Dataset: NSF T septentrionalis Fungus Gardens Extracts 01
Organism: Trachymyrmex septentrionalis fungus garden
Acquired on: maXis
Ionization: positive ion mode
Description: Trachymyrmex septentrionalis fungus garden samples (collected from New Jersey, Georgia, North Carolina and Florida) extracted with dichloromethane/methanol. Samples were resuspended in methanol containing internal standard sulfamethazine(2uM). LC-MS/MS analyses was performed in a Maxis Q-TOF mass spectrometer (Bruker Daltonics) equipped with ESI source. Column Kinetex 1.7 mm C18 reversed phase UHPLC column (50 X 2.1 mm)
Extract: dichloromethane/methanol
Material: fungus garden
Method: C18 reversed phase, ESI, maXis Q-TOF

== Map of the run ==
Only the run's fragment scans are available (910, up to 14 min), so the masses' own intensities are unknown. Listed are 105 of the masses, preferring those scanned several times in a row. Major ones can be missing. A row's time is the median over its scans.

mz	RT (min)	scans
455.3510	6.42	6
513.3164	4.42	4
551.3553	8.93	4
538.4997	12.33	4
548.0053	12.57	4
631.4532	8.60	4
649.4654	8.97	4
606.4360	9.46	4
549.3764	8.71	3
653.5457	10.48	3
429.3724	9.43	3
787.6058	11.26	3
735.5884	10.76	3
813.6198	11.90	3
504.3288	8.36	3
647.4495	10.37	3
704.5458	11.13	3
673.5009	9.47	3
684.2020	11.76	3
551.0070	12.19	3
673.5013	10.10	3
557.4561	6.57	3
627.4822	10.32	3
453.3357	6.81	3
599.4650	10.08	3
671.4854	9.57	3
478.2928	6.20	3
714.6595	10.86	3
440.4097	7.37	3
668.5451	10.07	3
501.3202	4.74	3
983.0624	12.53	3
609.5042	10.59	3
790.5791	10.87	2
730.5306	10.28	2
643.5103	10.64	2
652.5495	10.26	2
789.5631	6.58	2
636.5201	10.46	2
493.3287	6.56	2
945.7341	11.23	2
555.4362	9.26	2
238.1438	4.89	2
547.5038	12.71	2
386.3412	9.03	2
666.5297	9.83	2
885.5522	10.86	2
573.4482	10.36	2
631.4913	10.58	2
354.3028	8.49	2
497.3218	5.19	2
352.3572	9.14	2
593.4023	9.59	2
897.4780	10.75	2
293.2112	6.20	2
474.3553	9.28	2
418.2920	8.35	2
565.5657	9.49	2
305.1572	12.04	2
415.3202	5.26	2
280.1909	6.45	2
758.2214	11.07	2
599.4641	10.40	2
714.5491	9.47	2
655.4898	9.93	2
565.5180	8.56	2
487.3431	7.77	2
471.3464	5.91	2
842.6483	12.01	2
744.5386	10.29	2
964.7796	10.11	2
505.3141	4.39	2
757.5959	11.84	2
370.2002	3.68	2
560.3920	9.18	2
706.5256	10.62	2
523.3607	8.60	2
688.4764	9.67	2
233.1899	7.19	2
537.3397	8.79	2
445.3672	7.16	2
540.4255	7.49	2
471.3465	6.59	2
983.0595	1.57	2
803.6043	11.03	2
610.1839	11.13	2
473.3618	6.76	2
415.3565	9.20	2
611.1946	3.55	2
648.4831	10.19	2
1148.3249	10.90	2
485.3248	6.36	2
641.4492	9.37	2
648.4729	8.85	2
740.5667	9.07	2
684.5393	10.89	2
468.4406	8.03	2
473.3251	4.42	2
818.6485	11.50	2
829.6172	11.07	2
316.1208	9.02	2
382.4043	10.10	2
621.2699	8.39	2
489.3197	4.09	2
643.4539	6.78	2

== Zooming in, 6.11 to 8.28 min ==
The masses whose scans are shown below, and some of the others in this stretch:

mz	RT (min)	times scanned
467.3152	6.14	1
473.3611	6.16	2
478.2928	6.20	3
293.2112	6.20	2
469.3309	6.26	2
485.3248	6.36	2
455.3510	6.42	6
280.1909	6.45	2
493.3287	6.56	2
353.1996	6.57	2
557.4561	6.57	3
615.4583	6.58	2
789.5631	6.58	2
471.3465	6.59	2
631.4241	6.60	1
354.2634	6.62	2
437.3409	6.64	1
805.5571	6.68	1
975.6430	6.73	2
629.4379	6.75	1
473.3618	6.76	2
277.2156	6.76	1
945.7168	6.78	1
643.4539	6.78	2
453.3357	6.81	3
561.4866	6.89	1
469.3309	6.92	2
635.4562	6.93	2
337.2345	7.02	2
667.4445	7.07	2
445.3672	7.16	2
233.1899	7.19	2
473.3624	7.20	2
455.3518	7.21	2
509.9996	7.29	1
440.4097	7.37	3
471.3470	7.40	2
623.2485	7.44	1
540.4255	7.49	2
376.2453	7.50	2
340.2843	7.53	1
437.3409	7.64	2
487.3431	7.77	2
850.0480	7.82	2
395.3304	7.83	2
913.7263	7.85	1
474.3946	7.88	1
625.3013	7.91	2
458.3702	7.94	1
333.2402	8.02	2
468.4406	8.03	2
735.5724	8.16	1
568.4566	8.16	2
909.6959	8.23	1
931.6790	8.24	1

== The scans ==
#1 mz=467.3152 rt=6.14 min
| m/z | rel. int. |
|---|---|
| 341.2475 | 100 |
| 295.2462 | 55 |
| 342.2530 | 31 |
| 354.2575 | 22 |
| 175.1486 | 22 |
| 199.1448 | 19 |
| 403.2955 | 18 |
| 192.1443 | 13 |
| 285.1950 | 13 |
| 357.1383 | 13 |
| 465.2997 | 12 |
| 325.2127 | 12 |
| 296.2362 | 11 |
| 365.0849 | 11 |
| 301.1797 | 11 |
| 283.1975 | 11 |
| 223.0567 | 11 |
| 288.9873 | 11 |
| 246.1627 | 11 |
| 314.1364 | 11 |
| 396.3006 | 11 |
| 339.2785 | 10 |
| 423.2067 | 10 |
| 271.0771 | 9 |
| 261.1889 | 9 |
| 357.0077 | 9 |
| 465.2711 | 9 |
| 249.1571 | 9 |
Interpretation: Tentative composition C30H43O4+.

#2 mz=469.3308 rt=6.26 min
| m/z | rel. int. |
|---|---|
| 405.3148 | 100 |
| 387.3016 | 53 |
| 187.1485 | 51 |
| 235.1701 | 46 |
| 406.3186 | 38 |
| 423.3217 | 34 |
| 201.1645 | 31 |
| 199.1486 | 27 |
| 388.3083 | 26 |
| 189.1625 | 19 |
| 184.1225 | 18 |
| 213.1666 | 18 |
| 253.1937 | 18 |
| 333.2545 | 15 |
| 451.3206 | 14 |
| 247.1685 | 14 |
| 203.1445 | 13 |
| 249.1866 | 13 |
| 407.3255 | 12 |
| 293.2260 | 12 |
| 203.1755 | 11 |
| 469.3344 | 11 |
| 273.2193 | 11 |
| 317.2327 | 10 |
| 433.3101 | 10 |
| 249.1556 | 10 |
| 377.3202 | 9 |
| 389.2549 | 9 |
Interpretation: Composition C30H45O4+; not identified further.
Fragment ions: 187.1485: C14H19+ | 199.1486: C15H19+ | 201.1645: C15H21+ | 235.1701: C15H23O2+ | 247.1685: C16H23O2+ | 253.1937: C19H25+ | 293.2260: C22H29+ | 377.3202: C28H41+ (C2H4O4 lost) | 405.3148: C29H41O+ (CH2O2 + H2O lost) | 433.3101: C30H41O2+ (2 H2O lost) | 451.3206: C30H43O3+ (H2O lost) | 469.3344: C30H45O4+ precursor

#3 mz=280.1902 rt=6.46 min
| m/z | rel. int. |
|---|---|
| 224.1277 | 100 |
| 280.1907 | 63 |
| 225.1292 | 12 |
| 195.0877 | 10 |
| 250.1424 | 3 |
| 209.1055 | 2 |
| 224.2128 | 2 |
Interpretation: Ion C16H26NO3+, likely [M+H]+ of C16H25NO3; structure open.
Fragment ions: 224.1277: C12H18NO3+ (C4H8 lost) | 280.1907: C16H26NO3+ precursor

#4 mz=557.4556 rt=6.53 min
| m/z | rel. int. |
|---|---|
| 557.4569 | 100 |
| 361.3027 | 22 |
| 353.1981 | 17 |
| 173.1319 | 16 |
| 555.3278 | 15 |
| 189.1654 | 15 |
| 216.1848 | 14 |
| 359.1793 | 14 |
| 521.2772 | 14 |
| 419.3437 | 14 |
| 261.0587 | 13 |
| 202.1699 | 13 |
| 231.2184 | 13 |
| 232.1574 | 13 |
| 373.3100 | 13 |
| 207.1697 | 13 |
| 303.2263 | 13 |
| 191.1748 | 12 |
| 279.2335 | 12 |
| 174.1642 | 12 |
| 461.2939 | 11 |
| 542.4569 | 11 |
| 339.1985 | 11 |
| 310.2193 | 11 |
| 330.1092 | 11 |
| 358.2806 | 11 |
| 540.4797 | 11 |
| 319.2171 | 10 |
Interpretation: Tentative composition C36H61O4+. Some main peaks are unassigned, so the spectrum may be mixed.

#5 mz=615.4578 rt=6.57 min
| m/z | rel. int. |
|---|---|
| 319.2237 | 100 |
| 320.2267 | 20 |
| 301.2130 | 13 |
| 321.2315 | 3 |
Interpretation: Composition C36H64NaO6+; not identified further. Likely class: Fatty Acyls.
Fragment ions: 301.2130: C18H30NaO2+ | 319.2237: C18H32NaO3+

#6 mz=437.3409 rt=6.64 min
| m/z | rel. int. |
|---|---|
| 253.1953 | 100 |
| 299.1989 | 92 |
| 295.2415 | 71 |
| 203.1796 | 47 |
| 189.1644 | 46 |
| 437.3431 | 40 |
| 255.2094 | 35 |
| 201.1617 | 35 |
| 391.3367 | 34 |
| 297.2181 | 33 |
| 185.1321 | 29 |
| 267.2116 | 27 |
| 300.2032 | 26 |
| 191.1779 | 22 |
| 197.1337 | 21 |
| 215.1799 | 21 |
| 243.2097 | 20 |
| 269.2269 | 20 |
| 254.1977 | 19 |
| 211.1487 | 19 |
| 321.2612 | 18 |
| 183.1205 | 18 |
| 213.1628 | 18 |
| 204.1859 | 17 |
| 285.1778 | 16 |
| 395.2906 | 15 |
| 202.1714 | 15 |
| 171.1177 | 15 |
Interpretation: Composition C30H45O2+; not identified further.
Fragment ions: 185.1321: C14H17+ | 189.1644: C14H21+ | 202.1714: C15H22+• | 203.1796: C15H23+ | 211.1487: C16H19+ | 213.1628: C16H21+ | 215.1799: C16H23+ | 243.2097: C18H27+ | 253.1953: C19H25+ | 255.2094: C19H27+ | 267.2116: C20H27+ | 269.2269: C20H29+ | 295.2415: C22H31+ | 299.1989: C20H27O2+ | 391.3367: C29H43+ (CH2O2 lost) | 437.3431: C30H45O2+ precursor

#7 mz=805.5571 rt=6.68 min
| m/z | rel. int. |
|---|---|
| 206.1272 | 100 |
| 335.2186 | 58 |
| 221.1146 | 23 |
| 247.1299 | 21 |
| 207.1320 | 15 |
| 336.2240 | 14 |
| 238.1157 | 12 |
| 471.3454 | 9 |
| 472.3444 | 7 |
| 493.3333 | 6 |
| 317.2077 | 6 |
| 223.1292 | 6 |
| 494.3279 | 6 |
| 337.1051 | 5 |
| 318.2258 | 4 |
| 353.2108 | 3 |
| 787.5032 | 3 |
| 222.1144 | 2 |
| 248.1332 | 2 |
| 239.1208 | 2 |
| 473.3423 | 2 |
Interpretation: Tentatively the lipid PC O-36:5;O (C44H80NO8P, [M+Na]+). What was isolated is the M+1 isotope of that ion.

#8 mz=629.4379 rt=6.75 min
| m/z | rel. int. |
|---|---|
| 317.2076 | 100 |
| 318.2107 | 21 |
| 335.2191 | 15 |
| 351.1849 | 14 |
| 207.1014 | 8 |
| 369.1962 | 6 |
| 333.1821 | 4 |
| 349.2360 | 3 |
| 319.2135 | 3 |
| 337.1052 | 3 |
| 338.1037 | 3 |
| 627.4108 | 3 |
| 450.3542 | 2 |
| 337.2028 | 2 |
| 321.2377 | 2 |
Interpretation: Tentative composition C36H62NaO7+. This ion alone may not settle the call.
Fragment ions: 207.1014: C12H15O3+ | 317.2076: C18H30NaO3+ | 335.2191: C18H32NaO4+

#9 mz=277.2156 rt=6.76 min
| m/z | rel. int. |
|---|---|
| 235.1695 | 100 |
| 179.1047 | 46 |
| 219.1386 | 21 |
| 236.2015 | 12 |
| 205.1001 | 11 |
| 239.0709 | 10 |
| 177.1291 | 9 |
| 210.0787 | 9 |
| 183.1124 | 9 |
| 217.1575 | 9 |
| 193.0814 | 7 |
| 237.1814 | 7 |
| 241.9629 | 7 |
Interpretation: Composition C18H29O2+; not identified further.
Fragment ions: 217.1575: C15H21O+ (C3H8O lost) | 219.1386: C14H19O2+ (C4H10 lost) | 235.1695: C15H23O2+ (C3H6 lost)

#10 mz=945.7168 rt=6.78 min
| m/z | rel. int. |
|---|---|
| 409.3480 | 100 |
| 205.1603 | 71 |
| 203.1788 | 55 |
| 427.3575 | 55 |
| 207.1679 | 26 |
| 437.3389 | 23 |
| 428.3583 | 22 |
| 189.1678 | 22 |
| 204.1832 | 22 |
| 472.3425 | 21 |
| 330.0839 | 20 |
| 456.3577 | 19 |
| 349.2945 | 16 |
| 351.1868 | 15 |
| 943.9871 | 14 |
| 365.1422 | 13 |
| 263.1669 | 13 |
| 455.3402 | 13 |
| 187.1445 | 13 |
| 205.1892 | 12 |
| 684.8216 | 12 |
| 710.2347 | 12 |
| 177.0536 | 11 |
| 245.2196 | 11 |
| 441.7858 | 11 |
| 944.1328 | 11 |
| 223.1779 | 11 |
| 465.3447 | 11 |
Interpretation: Tentative composition C60H97O8+. This ion alone may not settle the call.

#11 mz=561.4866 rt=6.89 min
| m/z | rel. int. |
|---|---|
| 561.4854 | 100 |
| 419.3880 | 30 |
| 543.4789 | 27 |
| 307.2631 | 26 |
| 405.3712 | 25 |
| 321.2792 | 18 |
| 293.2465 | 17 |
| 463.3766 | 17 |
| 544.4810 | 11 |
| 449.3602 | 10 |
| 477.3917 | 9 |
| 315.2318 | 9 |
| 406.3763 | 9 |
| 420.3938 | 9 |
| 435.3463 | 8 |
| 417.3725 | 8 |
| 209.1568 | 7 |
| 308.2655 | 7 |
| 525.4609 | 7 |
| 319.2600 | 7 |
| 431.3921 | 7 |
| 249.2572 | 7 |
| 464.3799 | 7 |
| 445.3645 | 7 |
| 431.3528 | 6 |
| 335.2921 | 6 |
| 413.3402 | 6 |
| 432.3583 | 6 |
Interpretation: Composition C36H65O4+; not identified further.
Fragment ions: 249.2572: C18H33+ | 293.2465: C19H33O2+ | 307.2631: C20H35O2+ | 321.2792: C21H37O2+ | 405.3712: C27H49O2+ | 417.3725: C28H49O2+ | 419.3880: C28H51O2+ | 431.3528: C28H47O3+ | 432.3583: C28H48O3+• | 435.3463: C27H47O4+ | 449.3602: C28H49O4+ | 463.3766: C29H51O4+ (C7H14 lost) | 477.3917: C30H53O4+ (C6H12 lost) | 543.4789: C36H63O3+ (H2O lost) | 561.4854: C36H65O4+ precursor

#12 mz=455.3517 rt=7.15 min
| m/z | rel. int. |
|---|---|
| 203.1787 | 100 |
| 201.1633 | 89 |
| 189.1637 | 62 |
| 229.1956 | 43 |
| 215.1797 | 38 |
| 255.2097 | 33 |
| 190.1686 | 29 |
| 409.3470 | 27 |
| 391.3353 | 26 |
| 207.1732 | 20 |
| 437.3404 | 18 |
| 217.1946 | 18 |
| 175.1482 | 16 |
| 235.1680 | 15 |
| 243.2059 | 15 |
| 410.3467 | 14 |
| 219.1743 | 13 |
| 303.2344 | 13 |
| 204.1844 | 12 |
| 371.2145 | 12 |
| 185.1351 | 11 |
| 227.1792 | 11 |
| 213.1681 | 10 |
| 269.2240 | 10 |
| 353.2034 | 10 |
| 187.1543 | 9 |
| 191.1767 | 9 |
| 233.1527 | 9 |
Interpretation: Composition C30H47O3+; not identified further.
Fragment ions: 175.1482: C13H19+ | 189.1637: C14H21+ | 201.1633: C15H21+ | 203.1787: C15H23+ | 207.1732: C14H23O+ | 215.1797: C16H23+ | 217.1946: C16H25+ | 219.1743: C15H23O+ | 227.1792: C17H23+ | 229.1956: C17H25+ | 233.1527: C15H21O2+ | 235.1680: C15H23O2+ | 255.2097: C19H27+ | 391.3353: C29H43+ (CH2O2 + H2O lost) | 409.3470: C29H45O+ (CH2O2 lost) | 437.3404: C30H45O2+ (H2O lost)

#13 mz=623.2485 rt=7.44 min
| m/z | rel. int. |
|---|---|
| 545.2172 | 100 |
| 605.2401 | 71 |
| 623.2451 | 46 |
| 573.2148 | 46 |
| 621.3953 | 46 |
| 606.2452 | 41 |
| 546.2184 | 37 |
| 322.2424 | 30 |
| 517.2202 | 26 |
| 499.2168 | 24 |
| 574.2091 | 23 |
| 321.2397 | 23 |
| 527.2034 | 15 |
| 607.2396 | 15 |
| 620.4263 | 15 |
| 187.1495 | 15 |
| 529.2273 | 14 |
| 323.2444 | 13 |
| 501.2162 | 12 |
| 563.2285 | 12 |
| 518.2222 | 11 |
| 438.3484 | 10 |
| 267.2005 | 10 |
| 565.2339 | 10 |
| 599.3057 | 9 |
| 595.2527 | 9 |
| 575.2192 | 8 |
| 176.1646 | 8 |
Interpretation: Ion C35H35N4O7+, likely [M+H]+ of C35H34N4O7; structure open. Likely class: Tetrapyrroles and derivatives.
Fragment ions: 176.1646: C9H22NO2+ | 501.2162: C33H29N2O3+ | 545.2172: C33H29N4O4+ (C2H6O3 lost) | 563.2285: C33H31N4O5+ (C2H4O2 lost) | 565.2339: C34H33N2O6+ (CH2N2O lost) | 573.2148: C34H29N4O5+ | 595.2527: C34H35N4O6+ (CO lost) | 605.2401: C35H33N4O6+ (H2O lost) | 606.2452: C35H34N4O6+• | 623.2451: C35H35N4O7+ precursor

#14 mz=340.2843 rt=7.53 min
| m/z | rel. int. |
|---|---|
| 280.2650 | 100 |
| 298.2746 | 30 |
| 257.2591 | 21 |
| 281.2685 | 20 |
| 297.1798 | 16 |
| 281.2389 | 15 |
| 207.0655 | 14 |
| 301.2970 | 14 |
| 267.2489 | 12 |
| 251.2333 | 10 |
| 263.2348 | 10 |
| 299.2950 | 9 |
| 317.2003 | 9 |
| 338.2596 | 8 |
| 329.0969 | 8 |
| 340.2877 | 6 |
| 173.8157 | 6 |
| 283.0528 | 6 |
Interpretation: Tentative composition C20H38NO3+.

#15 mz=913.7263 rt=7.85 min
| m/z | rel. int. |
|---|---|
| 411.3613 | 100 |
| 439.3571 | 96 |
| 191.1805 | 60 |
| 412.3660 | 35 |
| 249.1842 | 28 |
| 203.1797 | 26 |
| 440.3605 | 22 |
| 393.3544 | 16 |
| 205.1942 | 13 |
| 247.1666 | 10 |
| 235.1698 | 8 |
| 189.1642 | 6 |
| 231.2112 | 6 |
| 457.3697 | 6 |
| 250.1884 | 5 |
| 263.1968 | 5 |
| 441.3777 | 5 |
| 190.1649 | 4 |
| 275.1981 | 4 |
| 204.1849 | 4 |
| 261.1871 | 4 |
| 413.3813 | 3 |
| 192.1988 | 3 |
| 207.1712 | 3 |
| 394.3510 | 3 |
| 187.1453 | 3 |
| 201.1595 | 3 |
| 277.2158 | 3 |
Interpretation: Composition C60H97O6+; not identified further.
Fragment ions: 189.1642: C14H21+ | 203.1797: C15H23+ | 205.1942: C15H25+ | 231.2112: C17H27+ | 235.1698: C15H23O2+ | 249.1842: C16H25O2+ | 411.3613: C29H47O+ | 439.3571: C30H47O2+

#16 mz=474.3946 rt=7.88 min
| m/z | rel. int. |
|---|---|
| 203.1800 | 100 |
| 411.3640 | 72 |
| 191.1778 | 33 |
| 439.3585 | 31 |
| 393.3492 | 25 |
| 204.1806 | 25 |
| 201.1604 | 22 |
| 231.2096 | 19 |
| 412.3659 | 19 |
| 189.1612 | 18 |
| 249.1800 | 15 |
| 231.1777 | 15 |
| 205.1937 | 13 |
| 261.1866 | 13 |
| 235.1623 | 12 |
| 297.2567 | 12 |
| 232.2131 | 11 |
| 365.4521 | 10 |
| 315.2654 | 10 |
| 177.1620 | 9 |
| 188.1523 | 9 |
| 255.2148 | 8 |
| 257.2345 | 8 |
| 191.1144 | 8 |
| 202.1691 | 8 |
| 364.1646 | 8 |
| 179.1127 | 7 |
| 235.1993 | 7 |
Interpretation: [M+NH4]+ of C30H48O3; a weak lead is Ursolic acid, CC1CCC2(C(=O)O)CCC3(C)C(=CCC4C5(C)CCC(O)C(C)(C)C5CCC43C)C2C1C or something close to it.

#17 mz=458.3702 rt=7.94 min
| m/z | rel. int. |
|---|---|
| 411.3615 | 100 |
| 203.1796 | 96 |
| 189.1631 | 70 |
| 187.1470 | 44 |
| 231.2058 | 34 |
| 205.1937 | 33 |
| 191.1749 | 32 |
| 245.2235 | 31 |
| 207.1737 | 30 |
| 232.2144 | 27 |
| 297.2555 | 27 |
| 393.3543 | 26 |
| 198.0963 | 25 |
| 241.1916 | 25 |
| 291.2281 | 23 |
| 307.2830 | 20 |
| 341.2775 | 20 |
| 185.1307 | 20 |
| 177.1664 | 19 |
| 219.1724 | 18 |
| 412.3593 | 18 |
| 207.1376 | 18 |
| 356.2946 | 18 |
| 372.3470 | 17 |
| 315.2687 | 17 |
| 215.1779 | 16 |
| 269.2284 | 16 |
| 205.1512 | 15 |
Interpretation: Tentative composition C30H49O3+. What was isolated is the M+1 isotope of that ion.

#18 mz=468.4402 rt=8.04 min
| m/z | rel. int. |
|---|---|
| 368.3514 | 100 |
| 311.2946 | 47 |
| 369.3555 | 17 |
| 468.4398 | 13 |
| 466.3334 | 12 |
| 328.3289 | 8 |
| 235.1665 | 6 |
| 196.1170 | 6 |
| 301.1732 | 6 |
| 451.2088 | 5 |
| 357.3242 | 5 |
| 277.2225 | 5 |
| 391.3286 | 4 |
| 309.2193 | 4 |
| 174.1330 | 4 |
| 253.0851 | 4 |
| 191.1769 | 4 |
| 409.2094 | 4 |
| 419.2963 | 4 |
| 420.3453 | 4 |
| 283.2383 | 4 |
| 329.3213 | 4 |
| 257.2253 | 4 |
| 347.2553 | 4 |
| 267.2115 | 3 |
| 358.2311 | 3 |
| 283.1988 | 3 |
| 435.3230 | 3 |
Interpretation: Composition C29H58NO3+; not identified further.
Fragment ions: 311.2946: C20H39O2+ | 368.3514: C23H46NO2+ | 468.4398: C29H58NO3+ precursor

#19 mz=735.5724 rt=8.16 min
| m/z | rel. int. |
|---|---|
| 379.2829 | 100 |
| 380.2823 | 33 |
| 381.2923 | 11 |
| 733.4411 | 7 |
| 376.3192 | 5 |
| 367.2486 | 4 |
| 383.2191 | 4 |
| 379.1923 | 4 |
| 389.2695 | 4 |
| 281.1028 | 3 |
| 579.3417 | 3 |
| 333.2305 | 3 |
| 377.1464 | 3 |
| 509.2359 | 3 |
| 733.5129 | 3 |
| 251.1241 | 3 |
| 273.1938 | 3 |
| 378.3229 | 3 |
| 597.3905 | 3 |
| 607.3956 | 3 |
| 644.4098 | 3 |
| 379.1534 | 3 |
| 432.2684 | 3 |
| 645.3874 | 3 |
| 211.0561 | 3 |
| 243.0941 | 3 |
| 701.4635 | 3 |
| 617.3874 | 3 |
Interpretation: Tentative composition C42H80NaO8+. This ion alone may not settle the call.
Fragment ions: 367.2486: C21H35O5+

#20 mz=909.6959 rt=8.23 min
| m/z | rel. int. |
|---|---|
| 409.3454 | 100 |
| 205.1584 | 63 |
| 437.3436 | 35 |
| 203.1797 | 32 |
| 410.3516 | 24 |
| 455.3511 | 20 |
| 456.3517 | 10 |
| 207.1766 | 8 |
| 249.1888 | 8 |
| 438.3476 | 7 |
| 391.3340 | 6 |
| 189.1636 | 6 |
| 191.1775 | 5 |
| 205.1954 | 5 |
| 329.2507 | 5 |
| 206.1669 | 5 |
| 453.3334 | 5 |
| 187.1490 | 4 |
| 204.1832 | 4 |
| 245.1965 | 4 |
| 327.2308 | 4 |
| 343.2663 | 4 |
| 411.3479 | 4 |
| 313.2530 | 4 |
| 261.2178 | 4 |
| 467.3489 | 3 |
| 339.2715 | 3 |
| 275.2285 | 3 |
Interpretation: Composition C60H93O6+; not identified further.
Fragment ions: 189.1636: C14H21+ | 203.1797: C15H23+ | 205.1584: C14H21O+ | 205.1954: C15H25+ | 391.3340: C29H43+ | 409.3454: C29H45O+ | 455.3511: C30H47O3+

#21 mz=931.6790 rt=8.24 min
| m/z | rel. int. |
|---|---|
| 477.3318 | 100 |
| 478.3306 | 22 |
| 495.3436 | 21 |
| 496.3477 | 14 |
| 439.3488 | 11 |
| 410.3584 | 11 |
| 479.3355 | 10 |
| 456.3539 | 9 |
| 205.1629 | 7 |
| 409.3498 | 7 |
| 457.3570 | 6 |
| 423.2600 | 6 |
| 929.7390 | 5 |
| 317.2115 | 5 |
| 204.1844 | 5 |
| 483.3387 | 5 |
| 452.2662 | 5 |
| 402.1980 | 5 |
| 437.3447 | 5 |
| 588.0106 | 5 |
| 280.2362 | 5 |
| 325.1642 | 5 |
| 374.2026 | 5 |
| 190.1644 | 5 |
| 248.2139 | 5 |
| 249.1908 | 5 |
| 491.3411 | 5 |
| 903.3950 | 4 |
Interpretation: Composition C60H92NaO6+; not identified further. This ion alone may not settle the call.
Fragment ions: 317.2115: C20H29O3+ | 325.1642: C17H25O6+ | 477.3318: C30H46NaO3+ | 478.3306: C28H46O6+• | 495.3436: C30H48NaO4+

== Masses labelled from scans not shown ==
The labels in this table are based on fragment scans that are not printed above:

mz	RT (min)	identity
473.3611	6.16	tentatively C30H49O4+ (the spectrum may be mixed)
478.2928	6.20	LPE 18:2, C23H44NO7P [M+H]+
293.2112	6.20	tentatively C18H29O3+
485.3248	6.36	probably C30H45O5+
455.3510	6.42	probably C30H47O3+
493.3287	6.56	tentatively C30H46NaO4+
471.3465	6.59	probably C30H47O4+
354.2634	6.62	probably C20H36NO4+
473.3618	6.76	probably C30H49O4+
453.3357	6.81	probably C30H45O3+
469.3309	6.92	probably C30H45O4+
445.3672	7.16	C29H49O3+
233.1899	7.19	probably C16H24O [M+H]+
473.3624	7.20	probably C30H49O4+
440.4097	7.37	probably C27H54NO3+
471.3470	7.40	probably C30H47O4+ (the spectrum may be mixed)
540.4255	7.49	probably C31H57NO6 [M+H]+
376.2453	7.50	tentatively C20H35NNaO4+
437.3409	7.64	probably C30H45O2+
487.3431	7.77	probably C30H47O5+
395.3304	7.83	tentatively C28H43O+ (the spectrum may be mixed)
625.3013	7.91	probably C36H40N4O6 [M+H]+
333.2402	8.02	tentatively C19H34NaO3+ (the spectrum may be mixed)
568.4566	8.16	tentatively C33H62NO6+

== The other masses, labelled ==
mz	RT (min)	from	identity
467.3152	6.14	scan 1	tentatively C30H43O4+
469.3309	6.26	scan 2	C30H45O4+
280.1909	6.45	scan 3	probably C16H25NO3 [M+H]+
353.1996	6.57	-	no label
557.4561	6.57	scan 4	tentatively C36H61O4+ (the spectrum may be mixed)
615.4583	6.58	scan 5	C36H64NaO6+
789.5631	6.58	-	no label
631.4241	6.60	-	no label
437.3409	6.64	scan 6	C30H45O2+
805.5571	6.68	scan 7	perhaps an isotope peak of C44H80NNaO8P+
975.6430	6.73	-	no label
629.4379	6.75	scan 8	tentatively C36H62NaO7+
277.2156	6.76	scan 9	C18H29O2+
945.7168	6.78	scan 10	tentatively C60H97O8+
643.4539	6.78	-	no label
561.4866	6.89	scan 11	C36H65O4+
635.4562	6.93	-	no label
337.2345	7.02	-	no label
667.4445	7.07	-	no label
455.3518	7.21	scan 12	C30H47O3+
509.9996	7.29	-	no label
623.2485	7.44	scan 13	probably C35H34N4O7 [M+H]+
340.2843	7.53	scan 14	tentatively C20H38NO3+
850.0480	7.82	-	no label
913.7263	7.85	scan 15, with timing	probably [2M+H]+ of the molecule that gives 474.3946 (tentatively Ursolic acid or an isomer)
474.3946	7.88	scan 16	tentatively Ursolic acid or an isomer, C30H48O3 [M+NH4]+
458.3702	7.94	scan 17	perhaps an isotope peak of C30H49O3+
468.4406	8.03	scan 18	C29H58NO3+
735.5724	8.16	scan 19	tentatively C42H80NaO8+
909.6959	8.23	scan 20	C60H93O6+
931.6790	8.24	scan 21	probably C60H92NaO6+

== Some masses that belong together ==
- At 7.88 min, 2 masses probably come from one molecule, tentatively Ursolic acid or an isomer (C30H48O3): 474.3946 [M+NH4]+ and 913.7263 [2M+H]+.